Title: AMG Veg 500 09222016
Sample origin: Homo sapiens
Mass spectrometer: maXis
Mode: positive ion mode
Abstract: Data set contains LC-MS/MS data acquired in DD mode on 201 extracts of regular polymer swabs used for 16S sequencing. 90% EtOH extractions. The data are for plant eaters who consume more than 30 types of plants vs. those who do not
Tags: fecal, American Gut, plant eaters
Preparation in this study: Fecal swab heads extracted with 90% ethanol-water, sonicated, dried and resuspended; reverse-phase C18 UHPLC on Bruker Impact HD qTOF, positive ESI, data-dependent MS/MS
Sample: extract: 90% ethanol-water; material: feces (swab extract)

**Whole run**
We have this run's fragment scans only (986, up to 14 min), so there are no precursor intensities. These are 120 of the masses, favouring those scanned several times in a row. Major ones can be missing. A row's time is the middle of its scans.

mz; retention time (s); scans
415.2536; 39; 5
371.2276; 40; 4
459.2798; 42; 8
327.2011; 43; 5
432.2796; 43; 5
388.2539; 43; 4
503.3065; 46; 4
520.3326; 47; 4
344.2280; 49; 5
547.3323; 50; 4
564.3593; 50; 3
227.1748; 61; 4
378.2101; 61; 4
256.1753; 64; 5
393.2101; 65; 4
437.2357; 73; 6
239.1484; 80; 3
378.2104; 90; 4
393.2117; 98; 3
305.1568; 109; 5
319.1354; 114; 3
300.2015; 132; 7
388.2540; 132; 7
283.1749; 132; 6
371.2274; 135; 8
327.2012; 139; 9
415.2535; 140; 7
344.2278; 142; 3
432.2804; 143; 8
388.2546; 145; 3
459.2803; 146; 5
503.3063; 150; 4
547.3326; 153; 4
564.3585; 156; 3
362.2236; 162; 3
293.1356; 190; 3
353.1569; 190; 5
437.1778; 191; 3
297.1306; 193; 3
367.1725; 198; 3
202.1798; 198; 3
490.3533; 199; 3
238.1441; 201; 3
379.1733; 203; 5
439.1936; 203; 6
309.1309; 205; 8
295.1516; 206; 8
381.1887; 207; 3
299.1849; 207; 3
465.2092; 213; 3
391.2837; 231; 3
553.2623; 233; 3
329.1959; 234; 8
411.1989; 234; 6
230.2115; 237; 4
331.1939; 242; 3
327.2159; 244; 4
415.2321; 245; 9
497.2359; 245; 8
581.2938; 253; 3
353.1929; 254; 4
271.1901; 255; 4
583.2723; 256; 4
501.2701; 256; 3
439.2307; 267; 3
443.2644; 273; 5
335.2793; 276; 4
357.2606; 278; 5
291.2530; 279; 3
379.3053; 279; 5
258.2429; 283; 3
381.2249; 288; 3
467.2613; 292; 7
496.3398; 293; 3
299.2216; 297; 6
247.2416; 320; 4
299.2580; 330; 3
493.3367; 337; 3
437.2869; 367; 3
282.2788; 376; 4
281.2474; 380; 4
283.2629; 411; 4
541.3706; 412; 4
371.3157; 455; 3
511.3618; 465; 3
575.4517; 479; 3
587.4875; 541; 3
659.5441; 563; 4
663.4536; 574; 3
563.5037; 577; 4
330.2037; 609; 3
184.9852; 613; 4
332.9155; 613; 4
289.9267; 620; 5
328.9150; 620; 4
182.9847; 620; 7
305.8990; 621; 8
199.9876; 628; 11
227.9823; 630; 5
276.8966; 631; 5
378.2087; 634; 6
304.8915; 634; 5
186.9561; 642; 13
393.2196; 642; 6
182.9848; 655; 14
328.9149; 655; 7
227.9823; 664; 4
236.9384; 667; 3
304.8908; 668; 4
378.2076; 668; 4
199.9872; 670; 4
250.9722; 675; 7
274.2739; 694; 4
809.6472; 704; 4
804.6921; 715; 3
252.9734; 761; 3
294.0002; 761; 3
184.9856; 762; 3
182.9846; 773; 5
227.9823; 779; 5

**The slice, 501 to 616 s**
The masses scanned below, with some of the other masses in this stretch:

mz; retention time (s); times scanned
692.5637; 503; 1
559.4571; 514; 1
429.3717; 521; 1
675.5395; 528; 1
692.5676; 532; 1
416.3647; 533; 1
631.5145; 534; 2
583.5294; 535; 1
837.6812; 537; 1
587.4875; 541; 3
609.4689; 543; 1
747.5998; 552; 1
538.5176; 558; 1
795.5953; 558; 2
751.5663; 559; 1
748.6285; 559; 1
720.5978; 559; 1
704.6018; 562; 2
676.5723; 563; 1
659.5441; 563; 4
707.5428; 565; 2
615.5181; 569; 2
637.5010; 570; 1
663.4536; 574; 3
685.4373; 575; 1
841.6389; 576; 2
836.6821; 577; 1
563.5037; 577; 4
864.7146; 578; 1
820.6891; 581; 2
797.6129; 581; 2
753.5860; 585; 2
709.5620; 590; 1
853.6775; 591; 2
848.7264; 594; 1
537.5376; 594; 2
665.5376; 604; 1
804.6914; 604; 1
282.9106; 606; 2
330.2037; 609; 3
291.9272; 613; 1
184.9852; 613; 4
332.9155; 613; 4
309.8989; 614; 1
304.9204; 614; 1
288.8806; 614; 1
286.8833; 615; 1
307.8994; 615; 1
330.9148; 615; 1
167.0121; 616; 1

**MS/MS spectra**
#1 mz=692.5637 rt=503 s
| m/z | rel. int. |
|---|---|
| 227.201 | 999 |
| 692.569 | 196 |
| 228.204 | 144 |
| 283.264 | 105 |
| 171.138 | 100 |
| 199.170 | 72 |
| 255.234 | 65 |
Ion formula probably C38H78NO9+. A better scan would help confirm this.

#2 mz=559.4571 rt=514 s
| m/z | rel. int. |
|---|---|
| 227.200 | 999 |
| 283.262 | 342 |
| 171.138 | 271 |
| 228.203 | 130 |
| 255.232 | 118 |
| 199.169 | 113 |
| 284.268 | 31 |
Ion formula probably C32H63O7+. (p = 0.51).
Annotated peaks: 171.138 C10H19O2+; 227.200 C14H27O2+; 255.232 C16H31O2+; 283.262 C18H35O2+
Candidates for C32H62O7 [M+H]+, with the chance of each: CCCCCCCCCCCC(=O)OCCOCCOCCOCCOC(=O)CCCCCCCCCCC, p=0.43; not listed, p=0.57

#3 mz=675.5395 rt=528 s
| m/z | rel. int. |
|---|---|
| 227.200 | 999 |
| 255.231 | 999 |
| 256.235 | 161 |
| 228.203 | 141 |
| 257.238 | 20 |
Ion formula probably C38H75O9+. Another ion of the same compound would help confirm this. (p = 0.65).
Annotated peaks: 227.200 C14H27O2+; 255.231 C16H31O2+

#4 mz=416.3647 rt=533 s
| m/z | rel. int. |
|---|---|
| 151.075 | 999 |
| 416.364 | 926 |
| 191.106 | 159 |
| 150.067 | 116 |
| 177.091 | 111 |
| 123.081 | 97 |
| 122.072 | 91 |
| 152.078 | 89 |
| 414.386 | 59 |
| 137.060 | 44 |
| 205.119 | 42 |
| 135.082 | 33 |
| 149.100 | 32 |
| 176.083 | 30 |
Tentative formulas, best first: C24H51NO2P+ 0.09.

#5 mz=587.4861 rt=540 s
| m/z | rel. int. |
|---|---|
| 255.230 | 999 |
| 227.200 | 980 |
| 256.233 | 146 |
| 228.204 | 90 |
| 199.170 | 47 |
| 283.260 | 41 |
Ion formula probably C34H67O7+. (p = 0.90).
Annotated peaks: 227.200 C14H27O2+; 255.230 C16H31O2+; 283.260 C18H35O2+

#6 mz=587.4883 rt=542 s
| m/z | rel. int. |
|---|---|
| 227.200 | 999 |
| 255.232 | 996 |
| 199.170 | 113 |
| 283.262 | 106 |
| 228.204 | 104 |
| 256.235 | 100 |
Ion formula probably C34H67O7+. (p = 0.90).
Annotated peaks: 227.200 C14H27O2+; 255.232 C16H31O2+; 283.262 C18H35O2+

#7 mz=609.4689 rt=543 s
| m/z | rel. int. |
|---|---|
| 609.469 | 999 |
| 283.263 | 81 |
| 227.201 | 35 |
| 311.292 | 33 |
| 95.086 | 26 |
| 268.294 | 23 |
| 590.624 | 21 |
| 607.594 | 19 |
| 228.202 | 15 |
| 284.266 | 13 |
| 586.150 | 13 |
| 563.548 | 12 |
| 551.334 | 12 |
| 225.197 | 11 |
Ion formula probably C34H66NaO7+. Another ion of the same compound would help confirm this.

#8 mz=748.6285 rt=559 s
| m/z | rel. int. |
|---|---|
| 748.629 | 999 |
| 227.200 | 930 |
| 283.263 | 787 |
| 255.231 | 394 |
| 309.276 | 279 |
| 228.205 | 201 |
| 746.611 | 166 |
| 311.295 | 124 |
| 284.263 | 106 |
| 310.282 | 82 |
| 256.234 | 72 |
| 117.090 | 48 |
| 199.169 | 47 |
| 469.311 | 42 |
Likely CCCCCCCCCCCCCCCCCC(=O)OCCOCCOCCOCCOCCOCCOC(=O)CCCCCCCCCCC or a close isomer (C42H82O9, [M+NH4]+). (p = 0.71).
Annotated peaks: 117.090 C6H13O2+; 199.169 C12H23O2+; 227.200 C14H27O2+; 255.231 C16H31O2+; 283.263 C18H35O2+; 309.276 C20H37O2+; 748.629 precursor

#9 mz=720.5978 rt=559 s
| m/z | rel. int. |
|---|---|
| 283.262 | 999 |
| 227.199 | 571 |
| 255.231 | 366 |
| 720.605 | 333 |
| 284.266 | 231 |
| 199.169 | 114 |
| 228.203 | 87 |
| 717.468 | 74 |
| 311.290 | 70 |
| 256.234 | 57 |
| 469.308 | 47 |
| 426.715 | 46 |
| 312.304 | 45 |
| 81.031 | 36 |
Likely CCCCCCCCCCCCCCCC(=O)OCCOCCOCCOCCOCCOCCOC(=O)CCCCCCCCCCC or a close isomer (C40H78O9, [M+NH4]+). (p = 0.75).
Annotated peaks: 227.199 C14H27O2+; 255.231 C16H31O2+; 283.262 C18H35O2+

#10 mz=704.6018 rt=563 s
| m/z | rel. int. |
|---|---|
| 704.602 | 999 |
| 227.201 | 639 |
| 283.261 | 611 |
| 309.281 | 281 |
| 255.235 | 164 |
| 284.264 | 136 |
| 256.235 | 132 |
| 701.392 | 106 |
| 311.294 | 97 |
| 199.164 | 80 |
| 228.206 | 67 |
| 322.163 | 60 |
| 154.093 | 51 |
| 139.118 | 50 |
Ion formula probably C40H82NO8+.

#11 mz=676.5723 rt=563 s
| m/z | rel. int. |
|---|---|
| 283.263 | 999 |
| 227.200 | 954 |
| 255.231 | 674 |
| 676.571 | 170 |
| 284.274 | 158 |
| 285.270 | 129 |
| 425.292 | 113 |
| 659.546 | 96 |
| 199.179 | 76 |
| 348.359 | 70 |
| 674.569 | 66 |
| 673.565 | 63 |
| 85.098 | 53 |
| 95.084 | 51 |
Tentative formulas, best first: C37H79N3O5P+ 0.52. If right, neutral C37H78N3O5P, [M+H]+. If C37H79N3O5P+: assigned ions: 659.546 C37H76N2O5P+, 348.359 C24H46N+, 283.263 C18H35O2+, 255.231 C16H31O2+, 227.200 C14H27O2+, 199.179 C11H23N2O+, 95.084 C7H11+.

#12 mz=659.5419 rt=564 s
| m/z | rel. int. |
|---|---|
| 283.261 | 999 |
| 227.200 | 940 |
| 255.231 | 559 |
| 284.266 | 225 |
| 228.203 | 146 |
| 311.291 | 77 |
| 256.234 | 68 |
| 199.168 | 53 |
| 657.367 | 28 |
Likely CCCCCCCCCCCCCCCC(=O)OCCOCCOCCOCCOCCOC(=O)CCCCCCCCCCC or a close isomer (C38H74O8, [M+H]+). (p = 0.72).
Annotated peaks: 199.168 C12H23O2+; 227.200 C14H27O2+; 255.231 C16H31O2+; 283.261 C18H35O2+; 311.291 C20H39O2+

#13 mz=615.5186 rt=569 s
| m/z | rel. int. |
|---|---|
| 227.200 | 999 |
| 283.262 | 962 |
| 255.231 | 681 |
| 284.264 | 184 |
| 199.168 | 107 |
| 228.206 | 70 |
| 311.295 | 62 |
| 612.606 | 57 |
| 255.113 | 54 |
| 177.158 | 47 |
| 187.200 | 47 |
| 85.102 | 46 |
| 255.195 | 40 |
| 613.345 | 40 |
Ion formula probably C36H71O7+. (p = 0.60).
Annotated peaks: 199.168 C12H23O2+; 227.200 C14H27O2+; 255.195 C15H27O3+; 255.231 C16H31O2+; 283.262 C18H35O2+
Candidates for C36H70O7 [M+H]+, with the chance of each: CCCCCCCCCCCCCCCC(=O)OCCOCCOCCOCCOC(=O)CCCCCCCCCCC, p=0.43; not listed, p=0.57

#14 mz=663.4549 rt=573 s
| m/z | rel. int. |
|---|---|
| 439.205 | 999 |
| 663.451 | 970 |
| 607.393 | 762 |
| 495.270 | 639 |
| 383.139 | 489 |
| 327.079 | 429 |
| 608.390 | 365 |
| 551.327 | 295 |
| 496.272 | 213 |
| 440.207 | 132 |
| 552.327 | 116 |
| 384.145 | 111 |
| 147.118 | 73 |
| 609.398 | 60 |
Likely Tris(2,4-di-tert-butylphenyl)phosphate, CC(C)(C)c1ccc(OP(=O)(Oc2ccc(C(C)(C)C)cc2C(C)(C)C)Oc2ccc(C(C)(C)C)cc2C(C)(C)C)c(C(C)(C)C)c1 (C42H63O4P, [M+H]+).

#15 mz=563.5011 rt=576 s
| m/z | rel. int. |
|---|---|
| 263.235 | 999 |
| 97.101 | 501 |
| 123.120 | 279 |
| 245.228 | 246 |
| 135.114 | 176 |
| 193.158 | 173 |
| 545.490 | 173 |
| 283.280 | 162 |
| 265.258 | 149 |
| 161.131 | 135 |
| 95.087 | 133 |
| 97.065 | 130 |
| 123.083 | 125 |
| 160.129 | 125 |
Ion formula probably C36H67O4+.

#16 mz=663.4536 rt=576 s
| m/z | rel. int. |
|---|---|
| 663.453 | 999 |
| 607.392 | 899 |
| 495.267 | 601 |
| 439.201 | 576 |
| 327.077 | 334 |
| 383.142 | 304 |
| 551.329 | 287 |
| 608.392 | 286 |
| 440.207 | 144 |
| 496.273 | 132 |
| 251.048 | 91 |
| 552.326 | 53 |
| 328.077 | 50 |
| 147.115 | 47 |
Likely Tris(2,4-di-tert-butylphenyl)phosphate, CC(C)(C)c1ccc(OP(=O)(Oc2ccc(C(C)(C)C)cc2C(C)(C)C)Oc2ccc(C(C)(C)C)cc2C(C)(C)C)c(C(C)(C)C)c1 (C42H63O4P, [M+H]+).

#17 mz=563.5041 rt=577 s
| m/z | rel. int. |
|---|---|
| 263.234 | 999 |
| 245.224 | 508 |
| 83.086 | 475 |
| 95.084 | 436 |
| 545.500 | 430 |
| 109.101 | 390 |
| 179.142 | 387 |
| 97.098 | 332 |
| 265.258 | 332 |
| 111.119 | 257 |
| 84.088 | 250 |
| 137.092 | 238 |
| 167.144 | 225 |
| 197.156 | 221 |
Ion formula probably C36H67O4+. A better scan would help confirm this. Some main peaks are unassigned, so the spectrum may be mixed.

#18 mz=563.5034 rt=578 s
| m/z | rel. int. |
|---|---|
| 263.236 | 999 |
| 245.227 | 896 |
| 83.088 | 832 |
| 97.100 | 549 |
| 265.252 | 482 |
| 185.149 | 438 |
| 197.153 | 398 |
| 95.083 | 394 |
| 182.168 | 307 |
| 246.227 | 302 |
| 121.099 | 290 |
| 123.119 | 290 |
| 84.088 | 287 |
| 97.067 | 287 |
The ion is C36H67O4+. Some main peaks are unassigned, so the spectrum may be mixed.

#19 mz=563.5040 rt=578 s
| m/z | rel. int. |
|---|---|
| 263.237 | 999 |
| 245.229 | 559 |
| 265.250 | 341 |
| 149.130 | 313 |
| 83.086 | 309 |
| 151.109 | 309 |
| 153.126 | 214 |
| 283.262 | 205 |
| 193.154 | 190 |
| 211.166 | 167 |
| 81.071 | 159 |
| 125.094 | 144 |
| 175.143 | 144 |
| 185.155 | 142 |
The ion is C36H67O4+.

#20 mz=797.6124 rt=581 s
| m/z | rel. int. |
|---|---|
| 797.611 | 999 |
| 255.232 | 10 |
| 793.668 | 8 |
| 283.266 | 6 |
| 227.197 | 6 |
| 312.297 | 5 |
Ion formula probably C44H86NaO10+. Another ion of the same compound would help confirm this.

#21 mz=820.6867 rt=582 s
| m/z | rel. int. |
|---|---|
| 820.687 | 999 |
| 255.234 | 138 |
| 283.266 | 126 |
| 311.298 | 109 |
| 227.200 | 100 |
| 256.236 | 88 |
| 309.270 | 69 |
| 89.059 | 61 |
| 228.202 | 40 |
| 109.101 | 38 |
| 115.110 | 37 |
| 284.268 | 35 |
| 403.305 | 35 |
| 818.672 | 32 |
By mass alone: 109.101 C8H13+, 89.059 C4H9O2+. Commonly read as 89.059 (polyethylene glycol unit), though other structures fit.

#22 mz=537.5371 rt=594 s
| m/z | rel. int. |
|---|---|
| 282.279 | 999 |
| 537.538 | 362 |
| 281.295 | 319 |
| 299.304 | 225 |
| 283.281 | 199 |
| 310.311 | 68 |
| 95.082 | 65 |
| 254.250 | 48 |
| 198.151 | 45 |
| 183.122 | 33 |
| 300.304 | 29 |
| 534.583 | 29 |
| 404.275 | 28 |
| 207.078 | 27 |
The ion is C34H69N2O2+. A better scan would help confirm this.

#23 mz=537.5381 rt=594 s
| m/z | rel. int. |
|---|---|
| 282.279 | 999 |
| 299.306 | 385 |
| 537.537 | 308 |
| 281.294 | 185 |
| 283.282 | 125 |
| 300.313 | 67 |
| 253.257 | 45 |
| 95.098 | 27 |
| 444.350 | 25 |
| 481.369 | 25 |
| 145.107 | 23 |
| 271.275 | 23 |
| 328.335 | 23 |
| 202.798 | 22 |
Tentatively N-[2-(hexadecanoylamino)ethyl]hexadecanamide, CCCCCCCCCCCCCCCC(=O)NCCNC(=O)CCCCCCCCCCCCCCC or a related isomer (C34H68N2O2, [M+H]+). (p = 0.61). Class: Fatty Acyls.
Annotated peaks: 281.294 C18H37N2+; 282.279 C18H36NO+; 537.537 precursor

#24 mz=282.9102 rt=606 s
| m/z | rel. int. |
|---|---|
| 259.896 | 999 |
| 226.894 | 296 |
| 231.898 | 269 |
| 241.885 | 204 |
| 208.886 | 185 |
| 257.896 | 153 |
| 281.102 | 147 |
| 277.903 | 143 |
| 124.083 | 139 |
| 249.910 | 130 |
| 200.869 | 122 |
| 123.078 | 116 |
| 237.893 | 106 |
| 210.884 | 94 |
Reads as inorganic or metal-containing ion. (p = 0.65)

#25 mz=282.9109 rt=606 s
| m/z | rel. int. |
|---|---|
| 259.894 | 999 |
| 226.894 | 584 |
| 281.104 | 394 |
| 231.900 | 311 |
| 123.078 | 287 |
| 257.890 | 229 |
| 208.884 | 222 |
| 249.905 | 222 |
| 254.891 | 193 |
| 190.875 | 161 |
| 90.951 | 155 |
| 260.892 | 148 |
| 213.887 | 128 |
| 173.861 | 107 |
Reads as inorganic or metal-containing ion. (p = 0.65)

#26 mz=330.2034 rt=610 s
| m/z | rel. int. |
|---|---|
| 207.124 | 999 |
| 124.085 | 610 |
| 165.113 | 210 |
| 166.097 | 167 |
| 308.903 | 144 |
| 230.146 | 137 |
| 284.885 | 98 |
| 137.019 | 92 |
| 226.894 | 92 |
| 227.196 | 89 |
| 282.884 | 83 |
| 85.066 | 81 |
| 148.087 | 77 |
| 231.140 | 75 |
By mass alone: 166.097 C8H12N3O+.

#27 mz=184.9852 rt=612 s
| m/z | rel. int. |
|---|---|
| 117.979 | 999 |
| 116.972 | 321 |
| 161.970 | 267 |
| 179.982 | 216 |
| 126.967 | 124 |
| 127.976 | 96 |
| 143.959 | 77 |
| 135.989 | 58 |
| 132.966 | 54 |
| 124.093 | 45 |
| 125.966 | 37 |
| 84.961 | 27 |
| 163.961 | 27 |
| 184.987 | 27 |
Reads as inorganic or metal-containing ion. (p = 0.80)

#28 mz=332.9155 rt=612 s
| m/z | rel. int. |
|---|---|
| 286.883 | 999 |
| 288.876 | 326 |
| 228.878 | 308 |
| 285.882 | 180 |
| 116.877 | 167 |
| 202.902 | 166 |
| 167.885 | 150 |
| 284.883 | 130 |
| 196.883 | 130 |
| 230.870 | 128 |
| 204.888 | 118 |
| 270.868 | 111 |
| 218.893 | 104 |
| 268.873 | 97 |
Reads as inorganic or metal-containing ion. (p = 0.80)

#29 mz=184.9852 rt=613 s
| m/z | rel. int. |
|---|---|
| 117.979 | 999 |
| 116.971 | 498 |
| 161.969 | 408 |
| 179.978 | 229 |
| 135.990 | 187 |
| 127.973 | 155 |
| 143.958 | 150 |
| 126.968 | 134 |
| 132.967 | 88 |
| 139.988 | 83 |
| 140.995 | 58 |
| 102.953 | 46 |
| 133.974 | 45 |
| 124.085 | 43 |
Reads as inorganic or metal-containing ion. (p = 0.80)

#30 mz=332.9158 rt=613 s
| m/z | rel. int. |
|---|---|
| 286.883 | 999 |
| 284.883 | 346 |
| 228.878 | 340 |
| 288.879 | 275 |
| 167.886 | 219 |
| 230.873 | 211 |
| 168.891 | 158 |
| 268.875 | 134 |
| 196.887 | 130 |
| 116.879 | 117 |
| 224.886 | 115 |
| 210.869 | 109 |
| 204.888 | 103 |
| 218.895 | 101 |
Reads as inorganic or metal-containing ion. (p = 0.80)

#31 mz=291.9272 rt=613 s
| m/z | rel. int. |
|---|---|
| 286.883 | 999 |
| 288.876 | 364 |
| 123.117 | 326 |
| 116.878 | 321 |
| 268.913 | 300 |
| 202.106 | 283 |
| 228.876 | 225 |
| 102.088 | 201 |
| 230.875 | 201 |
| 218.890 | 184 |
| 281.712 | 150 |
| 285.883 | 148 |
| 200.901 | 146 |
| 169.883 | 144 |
Reads as inorganic or metal-containing ion. (p = 0.65)

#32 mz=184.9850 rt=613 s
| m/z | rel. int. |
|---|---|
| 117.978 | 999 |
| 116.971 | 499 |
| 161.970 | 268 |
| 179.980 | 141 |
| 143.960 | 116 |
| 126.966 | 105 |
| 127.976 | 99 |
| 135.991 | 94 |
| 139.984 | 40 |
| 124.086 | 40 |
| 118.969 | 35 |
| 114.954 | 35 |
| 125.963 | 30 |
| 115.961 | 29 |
Reads as inorganic or metal-containing ion. (p = 0.80)

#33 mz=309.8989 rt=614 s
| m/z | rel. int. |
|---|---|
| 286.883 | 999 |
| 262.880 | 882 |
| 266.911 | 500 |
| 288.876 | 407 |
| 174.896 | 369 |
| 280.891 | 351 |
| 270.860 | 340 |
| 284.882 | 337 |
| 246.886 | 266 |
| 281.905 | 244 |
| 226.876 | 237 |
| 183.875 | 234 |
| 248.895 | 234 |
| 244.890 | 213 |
Reads as inorganic or metal-containing ion. (p = 0.65)

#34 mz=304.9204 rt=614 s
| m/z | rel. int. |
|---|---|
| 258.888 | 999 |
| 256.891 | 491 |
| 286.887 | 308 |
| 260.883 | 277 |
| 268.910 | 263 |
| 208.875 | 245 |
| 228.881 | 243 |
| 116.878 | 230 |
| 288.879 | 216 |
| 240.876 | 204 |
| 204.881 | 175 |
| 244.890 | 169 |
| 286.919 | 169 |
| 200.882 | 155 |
Reads as inorganic or metal-containing ion. (p = 0.65)

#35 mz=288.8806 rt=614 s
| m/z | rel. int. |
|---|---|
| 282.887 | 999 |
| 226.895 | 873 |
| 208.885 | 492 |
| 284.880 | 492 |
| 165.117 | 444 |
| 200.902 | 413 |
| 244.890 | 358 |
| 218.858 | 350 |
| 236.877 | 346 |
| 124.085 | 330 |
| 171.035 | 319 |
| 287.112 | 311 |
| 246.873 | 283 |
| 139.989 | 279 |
Reads as inorganic or metal-containing ion. (p = 0.65)

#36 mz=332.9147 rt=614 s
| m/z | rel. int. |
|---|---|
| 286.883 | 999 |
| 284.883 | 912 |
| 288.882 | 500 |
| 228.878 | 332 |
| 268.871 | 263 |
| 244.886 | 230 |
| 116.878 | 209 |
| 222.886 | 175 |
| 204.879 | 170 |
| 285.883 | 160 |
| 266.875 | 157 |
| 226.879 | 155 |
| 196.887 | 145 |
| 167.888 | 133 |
Reads as inorganic or metal-containing ion. (p = 0.80)

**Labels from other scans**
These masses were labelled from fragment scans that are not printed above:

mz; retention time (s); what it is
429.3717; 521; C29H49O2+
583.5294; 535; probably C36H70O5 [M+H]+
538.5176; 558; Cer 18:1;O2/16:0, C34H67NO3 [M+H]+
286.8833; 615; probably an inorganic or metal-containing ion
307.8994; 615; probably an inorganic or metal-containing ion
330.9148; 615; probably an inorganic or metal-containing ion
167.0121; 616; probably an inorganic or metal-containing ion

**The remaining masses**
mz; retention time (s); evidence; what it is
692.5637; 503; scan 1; tentatively C38H78NO9+
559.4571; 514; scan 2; tentatively C32H63O7+
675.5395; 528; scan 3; tentatively C38H75O9+
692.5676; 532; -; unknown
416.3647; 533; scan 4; unknown
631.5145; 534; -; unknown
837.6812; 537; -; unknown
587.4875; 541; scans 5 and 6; tentatively C34H67O7+
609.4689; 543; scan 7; tentatively C34H66NaO7+
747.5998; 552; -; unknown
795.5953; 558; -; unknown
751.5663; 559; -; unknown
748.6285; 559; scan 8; likely CCCCCCCCCCCCCCCCCC(=O)OCCOCCOCCOCCOCCOCCOC(=O)CCCCCCCCCCC or an isomer, C42H82O9 [M+NH4]+, usually a lab contaminant
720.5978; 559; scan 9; likely CCCCCCCCCCCCCCCC(=O)OCCOCCOCCOCCOCCOCCOC(=O)CCCCCCCCCCC or an isomer, C40H78O9 [M+NH4]+, usually a lab contaminant
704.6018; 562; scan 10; tentatively C40H82NO8+
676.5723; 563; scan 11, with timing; probably [M+NH4]+ of the molecule that gives 659.5441 (C38H74O8), usually a lab contaminant
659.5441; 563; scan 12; likely CCCCCCCCCCCCCCCC(=O)OCCOCCOCCOCCOCCOC(=O)CCCCCCCCCCC or an isomer, C38H74O8 [M+H]+, usually a lab contaminant
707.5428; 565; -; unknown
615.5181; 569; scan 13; tentatively C36H71O7+
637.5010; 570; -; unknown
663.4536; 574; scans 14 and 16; likely Tris(2,4-di-tert-butylphenyl)phosphate, C42H63O4P [M+H]+, usually a lab contaminant
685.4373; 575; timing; probably [M+Na]+ of the molecule that gives 663.4536 (likely Tris(2,4-di-tert-butylphenyl)phosphate), usually a lab contaminant
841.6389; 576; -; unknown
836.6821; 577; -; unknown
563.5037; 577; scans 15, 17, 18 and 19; tentatively C36H67O4+
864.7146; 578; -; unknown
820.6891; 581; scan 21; unknown
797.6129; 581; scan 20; tentatively C44H86NaO10+
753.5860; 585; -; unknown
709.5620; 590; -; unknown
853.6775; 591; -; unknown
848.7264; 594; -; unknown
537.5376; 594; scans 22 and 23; tentatively N-[2-(hexadecanoylamino)ethyl]hexadecanamide or an isomer, C34H68N2O2 [M+H]+, usually a lab contaminant
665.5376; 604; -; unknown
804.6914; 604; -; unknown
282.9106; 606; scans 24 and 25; probably an inorganic or metal-containing ion
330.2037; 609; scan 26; unknown
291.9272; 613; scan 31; probably an inorganic or metal-containing ion
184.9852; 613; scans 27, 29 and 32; probably an inorganic or metal-containing ion
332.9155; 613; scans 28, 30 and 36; probably an inorganic or metal-containing ion
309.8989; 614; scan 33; probably an inorganic or metal-containing ion
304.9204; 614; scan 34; probably an inorganic or metal-containing ion
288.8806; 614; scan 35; probably an inorganic or metal-containing ion

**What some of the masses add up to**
- At 563 s, 2 masses probably come from one molecule, likely CCCCCCCCCCCCCCCC(=O)OCCOCCOCCOCCOCCOC(=O)CCCCCCCCCCC or an isomer (C38H74O8), usually a lab contaminant: 659.5441 [M+H]+ and 676.5723 [M+NH4]+.
- At 574 s, 2 masses probably come from one molecule, likely Tris(2,4-di-tert-butylphenyl)phosphate (C42H63O4P), usually a lab contaminant: 663.4536 [M+H]+ and 685.4373 [M+Na]+.